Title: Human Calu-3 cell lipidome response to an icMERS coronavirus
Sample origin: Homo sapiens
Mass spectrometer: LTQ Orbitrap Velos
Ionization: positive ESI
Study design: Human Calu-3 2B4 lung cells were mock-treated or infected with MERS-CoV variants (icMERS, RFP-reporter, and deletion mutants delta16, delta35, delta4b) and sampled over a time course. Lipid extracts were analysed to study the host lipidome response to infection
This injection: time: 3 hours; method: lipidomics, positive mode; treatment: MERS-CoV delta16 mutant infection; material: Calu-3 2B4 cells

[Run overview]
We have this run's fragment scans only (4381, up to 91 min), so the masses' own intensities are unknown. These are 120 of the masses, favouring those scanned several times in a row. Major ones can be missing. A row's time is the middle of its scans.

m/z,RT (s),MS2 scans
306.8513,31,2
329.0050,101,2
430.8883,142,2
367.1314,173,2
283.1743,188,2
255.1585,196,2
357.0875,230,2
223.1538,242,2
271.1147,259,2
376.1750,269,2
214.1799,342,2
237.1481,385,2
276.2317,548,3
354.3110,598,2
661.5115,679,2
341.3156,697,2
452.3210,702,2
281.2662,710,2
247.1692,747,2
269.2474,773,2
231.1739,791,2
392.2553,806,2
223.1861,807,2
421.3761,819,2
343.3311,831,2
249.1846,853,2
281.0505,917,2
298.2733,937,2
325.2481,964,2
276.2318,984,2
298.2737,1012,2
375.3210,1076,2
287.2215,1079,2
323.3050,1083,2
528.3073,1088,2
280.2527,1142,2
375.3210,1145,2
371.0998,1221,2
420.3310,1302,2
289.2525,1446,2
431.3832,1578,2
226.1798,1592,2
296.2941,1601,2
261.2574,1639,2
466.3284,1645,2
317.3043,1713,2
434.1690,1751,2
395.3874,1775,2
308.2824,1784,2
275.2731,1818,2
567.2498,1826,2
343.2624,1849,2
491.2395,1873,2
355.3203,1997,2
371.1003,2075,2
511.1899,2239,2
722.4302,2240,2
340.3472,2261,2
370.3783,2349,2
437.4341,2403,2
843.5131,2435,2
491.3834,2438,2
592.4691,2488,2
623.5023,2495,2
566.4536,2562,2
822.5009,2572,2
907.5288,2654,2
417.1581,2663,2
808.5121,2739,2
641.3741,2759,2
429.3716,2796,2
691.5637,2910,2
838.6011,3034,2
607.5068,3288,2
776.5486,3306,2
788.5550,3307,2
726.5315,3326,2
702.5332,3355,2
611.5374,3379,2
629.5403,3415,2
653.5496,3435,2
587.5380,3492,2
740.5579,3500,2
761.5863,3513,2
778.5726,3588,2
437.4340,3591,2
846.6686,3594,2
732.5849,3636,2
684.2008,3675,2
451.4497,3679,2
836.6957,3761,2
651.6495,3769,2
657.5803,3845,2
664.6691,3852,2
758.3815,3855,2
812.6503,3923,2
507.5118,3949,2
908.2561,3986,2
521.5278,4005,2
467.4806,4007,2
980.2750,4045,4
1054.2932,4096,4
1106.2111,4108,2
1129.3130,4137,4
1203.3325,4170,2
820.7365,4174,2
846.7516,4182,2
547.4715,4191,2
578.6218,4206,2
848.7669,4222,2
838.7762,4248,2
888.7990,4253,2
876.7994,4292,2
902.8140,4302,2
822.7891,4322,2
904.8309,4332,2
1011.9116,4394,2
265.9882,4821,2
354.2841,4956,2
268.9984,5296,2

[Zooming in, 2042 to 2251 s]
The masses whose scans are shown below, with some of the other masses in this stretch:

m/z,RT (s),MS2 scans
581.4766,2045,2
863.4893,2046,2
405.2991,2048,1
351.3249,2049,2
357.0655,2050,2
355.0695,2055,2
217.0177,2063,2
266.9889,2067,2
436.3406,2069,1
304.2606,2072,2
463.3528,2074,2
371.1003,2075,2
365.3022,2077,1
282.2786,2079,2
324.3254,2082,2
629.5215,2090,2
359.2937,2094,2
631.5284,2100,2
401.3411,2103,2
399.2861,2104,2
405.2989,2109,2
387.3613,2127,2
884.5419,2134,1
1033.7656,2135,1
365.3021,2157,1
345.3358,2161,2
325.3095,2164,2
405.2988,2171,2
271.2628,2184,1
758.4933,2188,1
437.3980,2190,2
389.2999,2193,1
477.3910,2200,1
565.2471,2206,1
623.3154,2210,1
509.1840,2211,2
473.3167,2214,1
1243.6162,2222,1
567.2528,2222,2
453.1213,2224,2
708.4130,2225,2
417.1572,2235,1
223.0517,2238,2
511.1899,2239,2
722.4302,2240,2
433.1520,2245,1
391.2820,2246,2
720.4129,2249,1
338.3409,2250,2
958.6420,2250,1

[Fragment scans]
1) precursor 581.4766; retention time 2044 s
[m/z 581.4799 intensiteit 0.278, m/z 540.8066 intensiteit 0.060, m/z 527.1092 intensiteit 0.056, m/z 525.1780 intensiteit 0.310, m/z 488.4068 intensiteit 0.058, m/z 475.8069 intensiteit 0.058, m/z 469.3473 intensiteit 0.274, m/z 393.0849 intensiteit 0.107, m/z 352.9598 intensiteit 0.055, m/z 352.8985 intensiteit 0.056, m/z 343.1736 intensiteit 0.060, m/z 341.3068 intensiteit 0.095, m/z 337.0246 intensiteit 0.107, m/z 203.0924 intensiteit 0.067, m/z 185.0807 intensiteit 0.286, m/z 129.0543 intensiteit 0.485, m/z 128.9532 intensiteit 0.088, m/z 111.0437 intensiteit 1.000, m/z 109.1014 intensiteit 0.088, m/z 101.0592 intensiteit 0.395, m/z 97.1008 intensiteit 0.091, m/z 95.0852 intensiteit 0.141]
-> Candidate ion formulas, none certain: C35H65O6+ 0.66. The first would be C35H64O6 as [M+H]+. Under C35H65O6+: peaks explained: 185.0807 C9H13O4+, 129.0543 C6H9O3+, 111.0437 C6H7O2+, 109.1014 C8H13+, 101.0592 C5H9O2+, 97.1008 C7H13+, 95.0852 C7H11+. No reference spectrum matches.

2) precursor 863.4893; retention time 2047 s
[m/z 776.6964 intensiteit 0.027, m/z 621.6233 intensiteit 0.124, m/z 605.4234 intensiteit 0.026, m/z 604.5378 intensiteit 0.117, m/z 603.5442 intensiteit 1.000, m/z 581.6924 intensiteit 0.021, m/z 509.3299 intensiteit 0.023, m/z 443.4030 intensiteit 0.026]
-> Ion formula probably C48H72NaO12+. A better scan would help confirm this.

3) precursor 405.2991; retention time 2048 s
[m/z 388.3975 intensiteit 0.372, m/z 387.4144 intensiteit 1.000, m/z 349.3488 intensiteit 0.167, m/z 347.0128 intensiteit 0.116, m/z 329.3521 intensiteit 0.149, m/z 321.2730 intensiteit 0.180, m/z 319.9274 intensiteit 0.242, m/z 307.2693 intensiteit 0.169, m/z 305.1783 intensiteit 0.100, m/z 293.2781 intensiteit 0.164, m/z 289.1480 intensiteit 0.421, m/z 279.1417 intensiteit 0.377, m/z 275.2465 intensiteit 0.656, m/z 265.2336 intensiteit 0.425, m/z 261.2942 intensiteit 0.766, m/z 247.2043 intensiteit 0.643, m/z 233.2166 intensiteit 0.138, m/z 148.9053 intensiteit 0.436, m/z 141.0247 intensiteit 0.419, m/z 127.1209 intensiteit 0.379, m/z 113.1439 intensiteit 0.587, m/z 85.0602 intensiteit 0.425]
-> Ion formula probably C25H41O4+. A better scan would help confirm this. Some main peaks are unassigned, so the spectrum may be mixed.

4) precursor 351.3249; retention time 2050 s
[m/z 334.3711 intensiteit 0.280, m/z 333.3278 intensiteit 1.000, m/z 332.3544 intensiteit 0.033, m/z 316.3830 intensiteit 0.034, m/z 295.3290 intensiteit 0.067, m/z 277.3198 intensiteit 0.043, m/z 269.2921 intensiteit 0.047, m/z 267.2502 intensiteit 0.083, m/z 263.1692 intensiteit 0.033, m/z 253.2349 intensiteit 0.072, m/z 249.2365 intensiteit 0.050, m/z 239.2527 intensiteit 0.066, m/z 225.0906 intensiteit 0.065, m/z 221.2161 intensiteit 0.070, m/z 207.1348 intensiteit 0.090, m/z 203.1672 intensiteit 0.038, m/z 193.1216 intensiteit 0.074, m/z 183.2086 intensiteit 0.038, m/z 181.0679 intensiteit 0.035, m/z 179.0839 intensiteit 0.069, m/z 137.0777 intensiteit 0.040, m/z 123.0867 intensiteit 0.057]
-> Ion formula C23H43O2+; adduct and structure open. A better scan would help confirm this. Some main peaks are unassigned, so the spectrum may be mixed.

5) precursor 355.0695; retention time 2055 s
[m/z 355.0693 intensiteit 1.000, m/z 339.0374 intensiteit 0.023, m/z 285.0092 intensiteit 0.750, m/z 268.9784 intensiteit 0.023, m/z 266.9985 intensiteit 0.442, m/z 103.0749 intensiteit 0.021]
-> Likely siloxane background ion. Confidence 0.95.

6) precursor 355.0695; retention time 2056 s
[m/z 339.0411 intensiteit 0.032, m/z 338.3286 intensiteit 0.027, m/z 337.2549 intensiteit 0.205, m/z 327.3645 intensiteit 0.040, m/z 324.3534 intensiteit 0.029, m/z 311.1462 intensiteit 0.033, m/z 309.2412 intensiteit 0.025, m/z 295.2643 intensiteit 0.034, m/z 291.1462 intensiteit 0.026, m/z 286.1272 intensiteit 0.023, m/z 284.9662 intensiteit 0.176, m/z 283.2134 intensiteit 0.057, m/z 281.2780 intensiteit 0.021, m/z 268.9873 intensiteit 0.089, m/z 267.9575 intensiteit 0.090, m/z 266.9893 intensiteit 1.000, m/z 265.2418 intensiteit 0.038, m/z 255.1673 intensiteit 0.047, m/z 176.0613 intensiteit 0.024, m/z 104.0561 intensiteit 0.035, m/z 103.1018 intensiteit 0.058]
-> Likely siloxane background ion. A better scan would help confirm this. Confidence 0.93.

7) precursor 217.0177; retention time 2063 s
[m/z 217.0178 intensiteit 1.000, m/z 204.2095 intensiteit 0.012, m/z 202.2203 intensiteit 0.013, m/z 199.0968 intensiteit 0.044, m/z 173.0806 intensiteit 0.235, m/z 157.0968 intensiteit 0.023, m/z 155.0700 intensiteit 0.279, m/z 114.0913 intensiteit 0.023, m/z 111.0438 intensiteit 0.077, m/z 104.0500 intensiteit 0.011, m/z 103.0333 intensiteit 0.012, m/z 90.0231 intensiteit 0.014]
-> Low-mass fragments fit 111.0438 C6H7O2+. Formula: undetermined. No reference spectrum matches.

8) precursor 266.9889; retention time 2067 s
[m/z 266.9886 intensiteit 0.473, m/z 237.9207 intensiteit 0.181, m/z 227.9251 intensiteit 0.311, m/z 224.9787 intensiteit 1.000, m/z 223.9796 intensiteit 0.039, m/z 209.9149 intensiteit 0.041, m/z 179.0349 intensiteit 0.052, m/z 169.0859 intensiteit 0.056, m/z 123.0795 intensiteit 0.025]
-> Likely inorganic or metal-containing ion. Confidence 0.80.

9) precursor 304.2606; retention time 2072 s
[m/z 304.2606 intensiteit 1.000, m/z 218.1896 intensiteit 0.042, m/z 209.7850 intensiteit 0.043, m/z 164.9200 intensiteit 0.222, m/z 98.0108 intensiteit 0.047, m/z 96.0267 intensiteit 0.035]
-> Ion formula C18H35NNaO+; adduct and structure open. Another ion of the same compound would help confirm this.

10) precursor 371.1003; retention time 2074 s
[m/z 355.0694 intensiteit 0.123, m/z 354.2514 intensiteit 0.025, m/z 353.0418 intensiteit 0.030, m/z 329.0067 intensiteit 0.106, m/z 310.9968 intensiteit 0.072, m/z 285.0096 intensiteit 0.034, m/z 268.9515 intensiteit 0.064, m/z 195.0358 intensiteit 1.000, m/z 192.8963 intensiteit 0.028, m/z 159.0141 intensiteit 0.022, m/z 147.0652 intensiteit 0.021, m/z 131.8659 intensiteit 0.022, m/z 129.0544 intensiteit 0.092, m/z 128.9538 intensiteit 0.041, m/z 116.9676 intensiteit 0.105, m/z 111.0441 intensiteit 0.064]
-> Low-mass fragments fit 129.0544 C6H9O3+, 111.0441 C6H7O2+. Formula: undetermined. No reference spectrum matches.

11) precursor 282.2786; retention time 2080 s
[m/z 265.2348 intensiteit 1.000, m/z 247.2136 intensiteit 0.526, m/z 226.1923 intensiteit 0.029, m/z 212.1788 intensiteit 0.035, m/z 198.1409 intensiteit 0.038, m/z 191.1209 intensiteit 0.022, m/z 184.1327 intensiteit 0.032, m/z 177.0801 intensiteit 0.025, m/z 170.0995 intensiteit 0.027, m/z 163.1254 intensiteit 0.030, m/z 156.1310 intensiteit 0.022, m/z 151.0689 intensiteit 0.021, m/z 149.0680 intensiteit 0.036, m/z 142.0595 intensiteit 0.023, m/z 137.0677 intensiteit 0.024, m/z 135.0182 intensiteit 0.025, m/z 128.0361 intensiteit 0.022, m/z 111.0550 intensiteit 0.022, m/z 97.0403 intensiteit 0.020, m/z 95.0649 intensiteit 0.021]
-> Ion formula probably C18H36NO+. Some main peaks are unassigned, so the spectrum may be mixed.

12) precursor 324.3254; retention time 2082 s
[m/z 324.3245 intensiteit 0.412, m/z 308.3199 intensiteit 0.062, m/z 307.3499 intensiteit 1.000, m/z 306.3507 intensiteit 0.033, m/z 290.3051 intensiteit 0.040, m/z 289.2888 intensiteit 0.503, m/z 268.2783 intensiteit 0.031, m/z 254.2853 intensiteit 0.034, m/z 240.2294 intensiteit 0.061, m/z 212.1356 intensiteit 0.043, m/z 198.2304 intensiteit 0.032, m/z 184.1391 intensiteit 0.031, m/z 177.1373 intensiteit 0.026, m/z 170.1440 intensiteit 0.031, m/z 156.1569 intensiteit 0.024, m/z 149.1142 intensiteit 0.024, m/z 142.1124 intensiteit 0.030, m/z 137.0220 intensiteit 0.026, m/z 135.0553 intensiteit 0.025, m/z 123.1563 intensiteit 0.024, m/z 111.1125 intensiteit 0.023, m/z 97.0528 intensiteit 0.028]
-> Ion formula C21H42NO+; adduct and structure open. A better scan would help confirm this. Some main peaks are unassigned, so the spectrum may be mixed.

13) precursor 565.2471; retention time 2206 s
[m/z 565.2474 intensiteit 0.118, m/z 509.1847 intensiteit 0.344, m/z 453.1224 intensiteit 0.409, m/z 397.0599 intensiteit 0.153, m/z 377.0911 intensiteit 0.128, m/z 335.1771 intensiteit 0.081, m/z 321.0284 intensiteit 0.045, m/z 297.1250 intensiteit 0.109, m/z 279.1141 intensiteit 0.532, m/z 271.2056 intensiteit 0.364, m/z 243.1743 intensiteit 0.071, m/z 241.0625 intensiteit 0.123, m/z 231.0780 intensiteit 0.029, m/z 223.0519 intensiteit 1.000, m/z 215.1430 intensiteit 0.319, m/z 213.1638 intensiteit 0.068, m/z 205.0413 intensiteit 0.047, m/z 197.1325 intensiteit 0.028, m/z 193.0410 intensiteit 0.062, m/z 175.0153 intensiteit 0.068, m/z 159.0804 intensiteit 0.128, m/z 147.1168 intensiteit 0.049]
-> Ion formula probably C29H43O7P2+. Confidence 0.58.
Assigned peaks:
  565.2474: C29H43O7P2+ precursor
  509.1847: C25H35O7P2+ (C4H8 lost)
  453.1224: C21H27O7P2+ (C8H16 lost)
  397.0599: C17H19O7P2+ (C12H24 lost)
  377.0911: C15H23O7P2+ (C14H20 lost)
  335.1771: C19H28O3P+
  321.0284: C11H15O7P2+
  297.1250: C15H22O4P+
  279.1141: C15H20O3P+
  271.2056: C19H27O+
  243.1743: C17H23O+
  241.0625: C11H14O4P+
  223.0519: C11H12O3P+
  215.1430: C15H19O+
  213.1638: C16H21+
  175.0153: C6H8O4P+
  159.0804: C11H11O+
  147.1168: C11H15+

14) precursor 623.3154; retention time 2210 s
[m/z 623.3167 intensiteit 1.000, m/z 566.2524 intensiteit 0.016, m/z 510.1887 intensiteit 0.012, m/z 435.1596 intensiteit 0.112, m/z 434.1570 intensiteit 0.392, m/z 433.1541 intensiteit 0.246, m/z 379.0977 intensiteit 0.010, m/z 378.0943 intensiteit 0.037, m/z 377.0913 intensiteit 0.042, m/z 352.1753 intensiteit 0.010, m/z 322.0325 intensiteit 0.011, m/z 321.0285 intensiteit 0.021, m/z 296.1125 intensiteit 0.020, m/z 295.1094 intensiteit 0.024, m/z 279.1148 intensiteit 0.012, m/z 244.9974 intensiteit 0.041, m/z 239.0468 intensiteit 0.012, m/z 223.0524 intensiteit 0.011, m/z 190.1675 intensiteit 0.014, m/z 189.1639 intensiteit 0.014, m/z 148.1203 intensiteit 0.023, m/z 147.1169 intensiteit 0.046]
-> Ion formula probably C33H51O7P2+. What was isolated is the M+2 isotope of that ion.

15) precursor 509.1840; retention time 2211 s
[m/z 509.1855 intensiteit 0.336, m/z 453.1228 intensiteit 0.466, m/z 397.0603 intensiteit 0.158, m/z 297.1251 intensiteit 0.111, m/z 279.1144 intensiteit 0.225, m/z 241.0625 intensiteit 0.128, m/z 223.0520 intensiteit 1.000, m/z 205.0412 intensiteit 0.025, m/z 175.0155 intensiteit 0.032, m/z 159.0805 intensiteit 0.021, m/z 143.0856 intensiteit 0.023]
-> Likely metal adduct ion. Confidence 0.66.

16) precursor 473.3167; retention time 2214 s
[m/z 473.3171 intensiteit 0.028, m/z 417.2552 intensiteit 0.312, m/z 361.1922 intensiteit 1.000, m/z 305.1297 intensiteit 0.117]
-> Likely formula C29H45O3P ([M+H]+, ion C29H46O3P+). Confidence 0.70. Class: Benzene and substituted derivatives.
Assigned peaks:
  473.3171: C29H46O3P+ precursor
  417.2552: C25H38O3P+ (C4H8 lost)
  361.1922: C21H30O3P+ (C8H16 lost)
  305.1297: C17H22O3P+ (C12H24 lost)

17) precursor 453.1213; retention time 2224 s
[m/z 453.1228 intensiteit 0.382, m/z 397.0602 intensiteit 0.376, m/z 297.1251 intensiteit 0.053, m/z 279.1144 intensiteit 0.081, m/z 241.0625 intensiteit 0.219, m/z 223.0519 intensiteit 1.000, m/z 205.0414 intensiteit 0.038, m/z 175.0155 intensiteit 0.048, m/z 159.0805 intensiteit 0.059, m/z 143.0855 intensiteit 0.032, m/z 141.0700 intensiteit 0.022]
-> Neutral losses: C4H8 to 397.0602. Candidate ion formulas, none certain: C21H27O7P2+ 0.34. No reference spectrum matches.

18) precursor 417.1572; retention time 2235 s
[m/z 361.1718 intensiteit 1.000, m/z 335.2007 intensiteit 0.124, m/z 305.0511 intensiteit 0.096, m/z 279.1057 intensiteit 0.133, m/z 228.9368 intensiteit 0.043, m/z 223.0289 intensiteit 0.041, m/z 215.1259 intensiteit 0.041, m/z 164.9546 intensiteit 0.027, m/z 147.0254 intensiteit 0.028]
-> Ion formula probably C19H31O6P2+. A better scan would help confirm this.

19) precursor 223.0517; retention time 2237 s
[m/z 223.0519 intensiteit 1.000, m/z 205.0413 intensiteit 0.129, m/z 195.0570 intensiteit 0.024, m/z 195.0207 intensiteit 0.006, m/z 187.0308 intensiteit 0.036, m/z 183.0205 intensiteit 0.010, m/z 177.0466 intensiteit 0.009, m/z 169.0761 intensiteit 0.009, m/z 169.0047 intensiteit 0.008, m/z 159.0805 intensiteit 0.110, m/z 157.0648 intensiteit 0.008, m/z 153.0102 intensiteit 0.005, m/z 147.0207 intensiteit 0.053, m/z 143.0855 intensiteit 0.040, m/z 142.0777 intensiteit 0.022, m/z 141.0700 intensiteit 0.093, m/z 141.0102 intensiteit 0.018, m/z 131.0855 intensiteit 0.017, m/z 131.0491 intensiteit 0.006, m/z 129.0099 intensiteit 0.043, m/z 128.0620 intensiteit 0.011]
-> Ion formula probably C12H12ClO2+. This spectrum alone may not be enough to confirm it. Confidence 0.78.
Assigned peaks:
  223.0519: C12H12ClO2+ precursor
  205.0413: C12H10ClO+ (H2O lost)
  195.0570: C11H12ClO+ (CO lost)
  195.0207: C10H8ClO2+ (C2H4 lost)
  187.0308: C12H8Cl+ (2 H2O lost)
  183.0205: C9H8ClO2+ (C3H4 lost)
  177.0466: C11H10Cl+ (CH2O2 lost)
  169.0047: C8H6ClO2+ (C4H6 lost)
  159.0805: C11H11O+ (CHClO lost)
  157.0648: C11H9O+ (CH3ClO lost)
  153.0102: C8H6ClO+ (C4H6O lost)
  147.0207: C6H8ClO2+ (C6H4 lost)
  143.0855: C11H11+ (CHClO2 lost)
  142.0777: C11H10+•
  141.0700: C11H9+ (CH3ClO2 lost)
  141.0102: C7H6ClO+ (C5H6O lost)
  131.0855: C10H11+ (C2HClO2 lost)
  131.0491: C9H7O+ (C3H5ClO lost)
  129.0099: C6H6ClO+ (C6H6O lost)

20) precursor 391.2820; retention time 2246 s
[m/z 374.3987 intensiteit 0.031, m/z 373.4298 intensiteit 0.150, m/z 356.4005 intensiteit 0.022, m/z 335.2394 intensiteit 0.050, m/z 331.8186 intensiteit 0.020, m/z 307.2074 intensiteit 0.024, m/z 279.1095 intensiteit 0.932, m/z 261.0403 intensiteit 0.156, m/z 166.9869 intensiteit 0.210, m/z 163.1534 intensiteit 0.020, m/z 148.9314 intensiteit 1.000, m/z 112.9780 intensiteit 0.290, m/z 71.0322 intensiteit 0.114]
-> Ion formula probably C24H39O4+. A better scan would help confirm this. Some main peaks are unassigned, so the spectrum may be mixed.

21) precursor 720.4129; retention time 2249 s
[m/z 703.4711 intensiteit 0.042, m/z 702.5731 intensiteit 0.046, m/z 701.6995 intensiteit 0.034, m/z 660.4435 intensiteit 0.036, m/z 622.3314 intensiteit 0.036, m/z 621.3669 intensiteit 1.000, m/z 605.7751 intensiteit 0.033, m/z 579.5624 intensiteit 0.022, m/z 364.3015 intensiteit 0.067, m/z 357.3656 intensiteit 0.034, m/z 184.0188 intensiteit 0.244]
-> Candidate ion formulas, none certain: C39H62NO9S+ 0.29. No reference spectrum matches.

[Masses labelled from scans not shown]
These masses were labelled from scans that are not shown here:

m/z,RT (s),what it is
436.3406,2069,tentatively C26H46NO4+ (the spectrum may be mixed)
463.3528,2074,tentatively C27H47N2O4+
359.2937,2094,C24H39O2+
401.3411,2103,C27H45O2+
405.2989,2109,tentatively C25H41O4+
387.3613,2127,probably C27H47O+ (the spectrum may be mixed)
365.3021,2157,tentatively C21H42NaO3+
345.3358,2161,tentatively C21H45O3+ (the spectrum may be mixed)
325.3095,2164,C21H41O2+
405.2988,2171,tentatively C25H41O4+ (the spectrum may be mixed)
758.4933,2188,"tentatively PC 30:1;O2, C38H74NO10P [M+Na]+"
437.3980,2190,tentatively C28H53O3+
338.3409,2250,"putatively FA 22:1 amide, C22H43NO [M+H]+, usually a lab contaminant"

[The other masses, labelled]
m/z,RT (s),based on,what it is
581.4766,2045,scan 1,not assigned
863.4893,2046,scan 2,tentatively C48H72NaO12+
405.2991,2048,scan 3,tentatively C25H41O4+ (the spectrum may be mixed)
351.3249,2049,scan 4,probably C23H43O2+ (the spectrum may be mixed)
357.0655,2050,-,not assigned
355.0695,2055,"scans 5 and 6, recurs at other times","probably a siloxane background ion (perhaps background, or a peak's tail)"
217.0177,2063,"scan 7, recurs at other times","not assigned (perhaps background, or a peak's tail)"
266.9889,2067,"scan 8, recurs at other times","probably an inorganic or metal-containing ion (perhaps background, or a peak's tail)"
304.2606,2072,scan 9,probably C18H35NNaO+
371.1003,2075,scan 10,not assigned
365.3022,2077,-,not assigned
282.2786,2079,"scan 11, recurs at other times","tentatively C18H36NO+ (the spectrum may be mixed) (perhaps background, or a peak's tail)"
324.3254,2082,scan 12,probably C21H42NO+ (the spectrum may be mixed)
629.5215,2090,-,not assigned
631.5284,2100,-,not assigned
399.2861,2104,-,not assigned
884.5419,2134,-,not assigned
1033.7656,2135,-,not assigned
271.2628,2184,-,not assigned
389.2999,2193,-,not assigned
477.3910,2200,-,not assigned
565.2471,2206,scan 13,tentatively C29H43O7P2+
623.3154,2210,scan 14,perhaps an isotope peak of C33H51O7P2+
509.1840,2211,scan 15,probably a metal adduct ion
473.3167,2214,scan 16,probably C29H45O3P [M+H]+
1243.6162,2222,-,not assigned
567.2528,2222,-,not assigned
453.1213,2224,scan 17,not assigned
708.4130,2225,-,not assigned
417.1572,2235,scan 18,tentatively C19H31O6P2+
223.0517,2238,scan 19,tentatively C12H12ClO2+
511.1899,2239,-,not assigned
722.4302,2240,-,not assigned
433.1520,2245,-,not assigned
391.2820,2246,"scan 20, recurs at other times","tentatively C24H39O4+ (the spectrum may be mixed) (perhaps background, or a peak's tail)"
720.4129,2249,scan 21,not assigned
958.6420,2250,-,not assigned